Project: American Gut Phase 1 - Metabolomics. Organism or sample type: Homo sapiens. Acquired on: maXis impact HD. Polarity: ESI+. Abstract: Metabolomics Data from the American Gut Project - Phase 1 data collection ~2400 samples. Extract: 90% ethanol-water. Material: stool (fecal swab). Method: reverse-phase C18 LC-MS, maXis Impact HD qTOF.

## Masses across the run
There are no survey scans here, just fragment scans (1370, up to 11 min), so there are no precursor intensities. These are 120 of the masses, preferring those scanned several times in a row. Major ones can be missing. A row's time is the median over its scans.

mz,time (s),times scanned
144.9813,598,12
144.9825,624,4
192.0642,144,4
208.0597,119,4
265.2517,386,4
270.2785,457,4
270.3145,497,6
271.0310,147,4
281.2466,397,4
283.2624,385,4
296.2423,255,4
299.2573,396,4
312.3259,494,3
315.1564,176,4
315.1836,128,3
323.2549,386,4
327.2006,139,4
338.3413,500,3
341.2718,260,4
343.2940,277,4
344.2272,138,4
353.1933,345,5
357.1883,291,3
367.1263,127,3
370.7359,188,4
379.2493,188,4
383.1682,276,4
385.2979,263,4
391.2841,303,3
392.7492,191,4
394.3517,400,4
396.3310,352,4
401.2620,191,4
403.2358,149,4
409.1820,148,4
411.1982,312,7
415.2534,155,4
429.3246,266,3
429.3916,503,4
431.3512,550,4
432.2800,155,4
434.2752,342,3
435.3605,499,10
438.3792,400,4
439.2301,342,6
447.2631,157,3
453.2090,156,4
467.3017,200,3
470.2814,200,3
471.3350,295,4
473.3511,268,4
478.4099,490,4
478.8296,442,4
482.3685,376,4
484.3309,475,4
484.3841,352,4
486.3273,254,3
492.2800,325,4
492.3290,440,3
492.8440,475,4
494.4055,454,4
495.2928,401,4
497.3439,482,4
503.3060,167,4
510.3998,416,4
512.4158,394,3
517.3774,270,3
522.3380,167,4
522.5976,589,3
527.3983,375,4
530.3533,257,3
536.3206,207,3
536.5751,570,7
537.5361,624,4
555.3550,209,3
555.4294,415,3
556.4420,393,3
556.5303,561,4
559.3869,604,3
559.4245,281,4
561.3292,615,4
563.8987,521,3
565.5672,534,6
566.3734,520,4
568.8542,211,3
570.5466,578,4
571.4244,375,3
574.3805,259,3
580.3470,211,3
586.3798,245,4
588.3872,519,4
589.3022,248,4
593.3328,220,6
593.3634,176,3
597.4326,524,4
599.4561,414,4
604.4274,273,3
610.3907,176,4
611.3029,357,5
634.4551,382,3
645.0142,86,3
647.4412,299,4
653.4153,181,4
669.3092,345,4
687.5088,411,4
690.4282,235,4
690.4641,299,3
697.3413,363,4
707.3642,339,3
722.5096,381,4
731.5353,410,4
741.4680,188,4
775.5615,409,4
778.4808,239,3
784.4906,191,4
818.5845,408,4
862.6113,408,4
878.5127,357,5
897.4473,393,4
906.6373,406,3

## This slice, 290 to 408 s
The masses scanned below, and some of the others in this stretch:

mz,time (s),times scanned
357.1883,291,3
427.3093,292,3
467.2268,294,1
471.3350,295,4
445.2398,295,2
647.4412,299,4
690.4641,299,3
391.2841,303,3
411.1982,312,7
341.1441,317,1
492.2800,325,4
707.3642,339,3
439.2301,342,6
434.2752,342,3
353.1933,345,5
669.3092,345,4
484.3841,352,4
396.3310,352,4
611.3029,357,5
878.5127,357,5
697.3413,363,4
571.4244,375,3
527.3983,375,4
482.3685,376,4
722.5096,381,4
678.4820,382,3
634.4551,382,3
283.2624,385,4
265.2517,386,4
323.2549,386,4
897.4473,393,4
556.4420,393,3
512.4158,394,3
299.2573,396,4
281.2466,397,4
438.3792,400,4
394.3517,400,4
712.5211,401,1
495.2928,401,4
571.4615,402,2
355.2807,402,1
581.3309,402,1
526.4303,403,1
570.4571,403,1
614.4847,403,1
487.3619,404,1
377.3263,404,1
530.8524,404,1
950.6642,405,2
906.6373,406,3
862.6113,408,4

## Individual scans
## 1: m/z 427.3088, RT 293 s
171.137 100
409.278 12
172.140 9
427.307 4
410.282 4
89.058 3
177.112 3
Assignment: Tentative formulas, best first: C25H39N4O2+, score 0.19.

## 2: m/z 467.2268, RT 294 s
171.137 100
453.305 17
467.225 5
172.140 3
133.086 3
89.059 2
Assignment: Ion formula probably C22H36NaO9+. This scan alone may not settle the call.
Peak assignments:
- 467.225 C22H36NaO9+ precursor
- 171.137 C10H19O2+

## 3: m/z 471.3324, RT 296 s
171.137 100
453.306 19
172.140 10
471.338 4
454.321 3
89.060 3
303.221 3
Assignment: Tentative formulas, best first: C26H47O7+, score 0.28.

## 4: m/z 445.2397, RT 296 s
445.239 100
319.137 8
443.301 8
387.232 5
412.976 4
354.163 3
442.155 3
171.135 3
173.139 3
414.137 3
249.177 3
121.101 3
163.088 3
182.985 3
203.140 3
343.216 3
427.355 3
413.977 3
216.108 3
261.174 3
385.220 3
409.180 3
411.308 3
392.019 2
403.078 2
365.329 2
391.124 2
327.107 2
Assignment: Ion formula probably C20H38NaO9+. This scan alone may not settle the call.

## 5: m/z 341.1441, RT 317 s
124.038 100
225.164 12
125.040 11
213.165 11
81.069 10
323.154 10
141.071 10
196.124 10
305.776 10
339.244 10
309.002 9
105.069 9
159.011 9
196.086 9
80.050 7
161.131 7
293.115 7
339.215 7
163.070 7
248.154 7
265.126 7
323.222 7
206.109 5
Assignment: Fragments with one fitting formula: 105.069 C8H9+, 81.069 C6H9+, 80.050 C5H6N+.

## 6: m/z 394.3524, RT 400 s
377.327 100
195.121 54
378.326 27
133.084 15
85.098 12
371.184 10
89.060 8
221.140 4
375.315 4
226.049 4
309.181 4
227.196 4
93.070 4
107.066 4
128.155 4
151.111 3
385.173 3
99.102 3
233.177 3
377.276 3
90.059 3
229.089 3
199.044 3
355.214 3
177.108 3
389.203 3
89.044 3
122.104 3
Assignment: Ion formula probably C21H48NO5+. This scan alone may not settle the call.

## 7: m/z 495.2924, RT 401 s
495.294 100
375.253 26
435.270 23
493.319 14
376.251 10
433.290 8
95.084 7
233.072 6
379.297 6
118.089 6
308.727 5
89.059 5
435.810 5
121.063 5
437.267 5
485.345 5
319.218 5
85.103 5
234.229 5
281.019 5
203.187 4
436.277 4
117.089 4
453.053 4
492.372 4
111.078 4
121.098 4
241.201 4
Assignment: Ion formula probably C25H44NaO8+.

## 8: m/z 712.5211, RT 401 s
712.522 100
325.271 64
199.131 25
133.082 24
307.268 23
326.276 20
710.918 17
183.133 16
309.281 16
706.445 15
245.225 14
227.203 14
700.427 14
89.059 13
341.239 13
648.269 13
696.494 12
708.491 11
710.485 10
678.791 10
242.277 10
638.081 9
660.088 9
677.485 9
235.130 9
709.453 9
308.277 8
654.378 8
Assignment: Ion formula probably C36H74NO12+. This scan alone may not settle the call.

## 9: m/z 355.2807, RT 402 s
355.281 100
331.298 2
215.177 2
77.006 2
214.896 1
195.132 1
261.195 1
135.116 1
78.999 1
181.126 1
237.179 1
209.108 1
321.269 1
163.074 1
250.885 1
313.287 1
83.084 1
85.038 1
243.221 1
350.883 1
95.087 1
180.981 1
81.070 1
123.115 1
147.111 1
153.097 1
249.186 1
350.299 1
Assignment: Ion formula probably C19H40NaO4+. Another ion of the same compound would help confirm this.

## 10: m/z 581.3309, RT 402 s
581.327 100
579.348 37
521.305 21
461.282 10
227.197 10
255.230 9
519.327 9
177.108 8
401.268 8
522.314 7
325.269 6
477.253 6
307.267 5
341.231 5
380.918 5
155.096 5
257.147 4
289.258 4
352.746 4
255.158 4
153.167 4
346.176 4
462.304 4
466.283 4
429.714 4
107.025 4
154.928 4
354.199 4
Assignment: Ion formula probably C31H49O10+. This scan alone may not settle the call.

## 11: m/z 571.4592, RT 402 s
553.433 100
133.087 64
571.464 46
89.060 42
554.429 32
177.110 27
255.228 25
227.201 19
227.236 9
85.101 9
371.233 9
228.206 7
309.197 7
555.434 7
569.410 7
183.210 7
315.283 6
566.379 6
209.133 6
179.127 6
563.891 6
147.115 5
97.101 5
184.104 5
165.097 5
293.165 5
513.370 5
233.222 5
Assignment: Mass differences fit NH3 to 554.429. Fragments with one fitting formula: 133.087 C6H13O3+, 97.101 C7H13+, 89.060 C4H9O2+, 85.101 C6H13+.

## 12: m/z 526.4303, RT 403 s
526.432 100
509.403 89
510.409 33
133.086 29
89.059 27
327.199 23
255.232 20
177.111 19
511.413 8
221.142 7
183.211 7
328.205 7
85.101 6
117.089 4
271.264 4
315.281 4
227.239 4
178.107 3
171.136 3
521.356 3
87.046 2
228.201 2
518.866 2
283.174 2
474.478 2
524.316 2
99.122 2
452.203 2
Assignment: Likely formula C27H56O8 ([M+NH4]+, ion C27H60NO8+). Class: Organooxygen compounds.
Peak assignments:
- 526.432 C27H60NO8+ precursor
- 509.403 C27H57O8+ (loss of NH3)
- 327.199 C14H31O8+
- 271.264 C17H35O2+
- 255.232 C16H31O2+
- 183.211 C13H27+
- 85.101 C6H13+
Possible structures for C27H56O8 [M+NH4]+ (probability):
- CCCCCCCCCCCCCOCCOCCOCCOCCOCCOCCOCCO 0.23
- CC(C)CCCCCCCCCCOCCOCCOCCOCCOCCOCCOCCO 0.16
- none of these 0.61

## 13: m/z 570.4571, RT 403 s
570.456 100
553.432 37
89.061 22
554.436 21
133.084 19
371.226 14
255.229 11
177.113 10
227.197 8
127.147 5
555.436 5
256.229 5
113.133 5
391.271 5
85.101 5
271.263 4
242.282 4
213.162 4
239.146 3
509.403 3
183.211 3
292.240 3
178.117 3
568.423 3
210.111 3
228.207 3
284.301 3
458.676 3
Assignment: Ion formula probably C29H64NO9+.
Peak assignments:
- 570.456 C29H64NO9+ precursor
- 553.432 C29H61O9+ (loss of NH3)
- 509.403 C27H57O8+ (loss of C2H7NO)
- 371.226 C16H35O9+
- 271.263 C17H35O2+
- 213.162 C16H21+
- 210.111 C11H16NO3+
- 183.211 C13H27+
- 177.113 C8H17O4+
- 113.133 C8H17+
- 89.061 C4H9O2+
- 85.101 C6H13+
Possible structures for C29H60O9 [M+NH4]+ (probability):
- CCCCCCCCCCCCCOCCOCCOCCOCCOCCOCCOCCOCCO 0.10
- CC(C)CCCCCCCCCCOCCOCCOCCOCCOCCOCCOCCOCCO 0.04
- none of these 0.86

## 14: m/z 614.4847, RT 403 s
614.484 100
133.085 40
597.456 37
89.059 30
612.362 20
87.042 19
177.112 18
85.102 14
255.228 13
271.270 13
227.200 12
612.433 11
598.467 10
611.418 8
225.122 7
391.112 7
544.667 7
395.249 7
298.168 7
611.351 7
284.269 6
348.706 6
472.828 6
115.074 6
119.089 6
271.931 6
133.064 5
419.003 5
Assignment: Likely formula C31H64O10 ([M+NH4]+, ion C31H68NO10+).

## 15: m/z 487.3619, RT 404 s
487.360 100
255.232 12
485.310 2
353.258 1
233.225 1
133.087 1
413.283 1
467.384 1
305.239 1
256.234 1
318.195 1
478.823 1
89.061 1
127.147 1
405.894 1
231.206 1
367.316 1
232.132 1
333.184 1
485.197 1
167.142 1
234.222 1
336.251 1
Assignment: Ion formula probably C25H52NaO7+. Another ion of the same compound would help confirm this.
Peak assignments:
- 487.360 C25H52NaO7+ precursor
- 367.316 C21H44NaO3+
- 255.232 C16H31O2+
- 167.142 C11H19O+
- 127.147 C9H19+

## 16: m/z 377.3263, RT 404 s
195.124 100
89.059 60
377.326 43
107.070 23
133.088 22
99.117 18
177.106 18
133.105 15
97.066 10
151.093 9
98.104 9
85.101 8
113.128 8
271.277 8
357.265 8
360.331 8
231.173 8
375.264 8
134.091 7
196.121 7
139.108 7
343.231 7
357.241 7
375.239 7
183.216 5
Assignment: Ion formula C21H45O5+; adduct and structure open. This scan alone may not settle the call.

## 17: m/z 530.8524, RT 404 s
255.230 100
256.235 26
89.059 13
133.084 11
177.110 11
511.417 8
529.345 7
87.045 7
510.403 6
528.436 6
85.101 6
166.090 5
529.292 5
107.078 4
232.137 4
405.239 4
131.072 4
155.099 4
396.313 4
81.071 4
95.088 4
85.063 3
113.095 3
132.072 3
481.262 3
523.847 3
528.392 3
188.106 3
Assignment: Fragments with one fitting formula: 89.059 C4H9O2+, 87.045 C4H7O2+, 85.101 C6H13+.

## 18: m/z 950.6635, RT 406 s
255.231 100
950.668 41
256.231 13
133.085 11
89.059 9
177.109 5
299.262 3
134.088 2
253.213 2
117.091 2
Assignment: Likely CCCCCCCCCCCCCC(=O)OCCOCCOCCOCCOCCOCCOCCOCCOCCOCCOCCOCCOCCOCCOCCOCCO or a close isomer (C46H92O18, [M+NH4]+). Class: Fatty Acyls.
Peak assignments:
- 950.668 C46H96NO18+ precursor
- 255.231 C16H31O2+
- 133.085 C6H13O3+
- 89.059 C4H9O2+

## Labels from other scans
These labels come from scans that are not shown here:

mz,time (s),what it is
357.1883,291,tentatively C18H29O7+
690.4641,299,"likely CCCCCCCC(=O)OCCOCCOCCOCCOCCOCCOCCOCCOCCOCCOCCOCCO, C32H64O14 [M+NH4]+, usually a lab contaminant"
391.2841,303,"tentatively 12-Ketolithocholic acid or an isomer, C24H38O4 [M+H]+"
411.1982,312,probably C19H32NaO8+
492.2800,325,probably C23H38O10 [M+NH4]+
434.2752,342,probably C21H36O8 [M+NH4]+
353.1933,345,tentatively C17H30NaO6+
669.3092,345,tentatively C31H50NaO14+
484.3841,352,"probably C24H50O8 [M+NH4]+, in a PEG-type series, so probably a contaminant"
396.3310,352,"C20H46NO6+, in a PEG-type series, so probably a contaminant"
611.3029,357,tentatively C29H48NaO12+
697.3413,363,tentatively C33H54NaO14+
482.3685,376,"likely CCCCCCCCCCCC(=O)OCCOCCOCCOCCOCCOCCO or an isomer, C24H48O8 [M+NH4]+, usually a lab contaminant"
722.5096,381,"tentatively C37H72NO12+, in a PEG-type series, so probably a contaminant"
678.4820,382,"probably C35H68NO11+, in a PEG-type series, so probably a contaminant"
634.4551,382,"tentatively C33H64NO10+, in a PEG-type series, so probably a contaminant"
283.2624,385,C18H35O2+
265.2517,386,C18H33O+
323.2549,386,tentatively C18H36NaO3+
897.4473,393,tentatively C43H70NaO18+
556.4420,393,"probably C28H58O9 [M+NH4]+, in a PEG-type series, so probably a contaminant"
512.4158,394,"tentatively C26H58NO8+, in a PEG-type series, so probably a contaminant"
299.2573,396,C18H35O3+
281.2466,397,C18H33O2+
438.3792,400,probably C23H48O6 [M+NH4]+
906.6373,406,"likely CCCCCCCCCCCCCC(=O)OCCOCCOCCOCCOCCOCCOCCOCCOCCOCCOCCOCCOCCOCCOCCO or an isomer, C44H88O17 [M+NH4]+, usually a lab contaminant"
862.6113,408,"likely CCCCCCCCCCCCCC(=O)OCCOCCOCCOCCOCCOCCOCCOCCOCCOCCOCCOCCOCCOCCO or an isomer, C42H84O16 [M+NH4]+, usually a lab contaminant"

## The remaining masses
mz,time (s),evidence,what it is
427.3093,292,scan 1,unassigned
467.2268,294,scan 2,tentatively C22H36NaO9+
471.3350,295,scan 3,unassigned
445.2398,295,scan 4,tentatively C20H38NaO9+
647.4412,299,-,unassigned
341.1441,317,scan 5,unassigned
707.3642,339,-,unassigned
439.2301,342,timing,probably [M+Na]+ of the molecule that gives 434.2752 (C21H36O8)
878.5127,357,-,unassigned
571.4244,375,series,"likely an ethoxylated polymer, in a series with steps of C2H4O"
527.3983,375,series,"likely an ethoxylated polymer, in a series with steps of C2H4O"
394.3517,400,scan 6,tentatively C21H48NO5+
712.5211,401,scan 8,tentatively C36H74NO12+
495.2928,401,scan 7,tentatively C25H44NaO8+
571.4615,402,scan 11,unassigned
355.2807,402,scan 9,tentatively C19H40NaO4+
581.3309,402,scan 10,tentatively C31H49O10+
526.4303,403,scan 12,probably C27H56O8 [M+NH4]+
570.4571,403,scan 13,tentatively C29H64NO9+
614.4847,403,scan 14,probably C31H64O10 [M+NH4]+
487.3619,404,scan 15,tentatively C25H52NaO7+
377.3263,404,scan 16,probably C21H45O5+
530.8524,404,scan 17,unassigned
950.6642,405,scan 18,"likely CCCCCCCCCCCCCC(=O)OCCOCCOCCOCCOCCOCCOCCOCCOCCOCCOCCOCCOCCOCCOCCOCCO or an isomer, C46H92O18 [M+NH4]+, usually a lab contaminant"

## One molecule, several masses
- At 342 s, 2 masses probably come from one molecule, C21H36O8: 434.2752 [M+NH4]+ and 439.2301 [M+Na]+.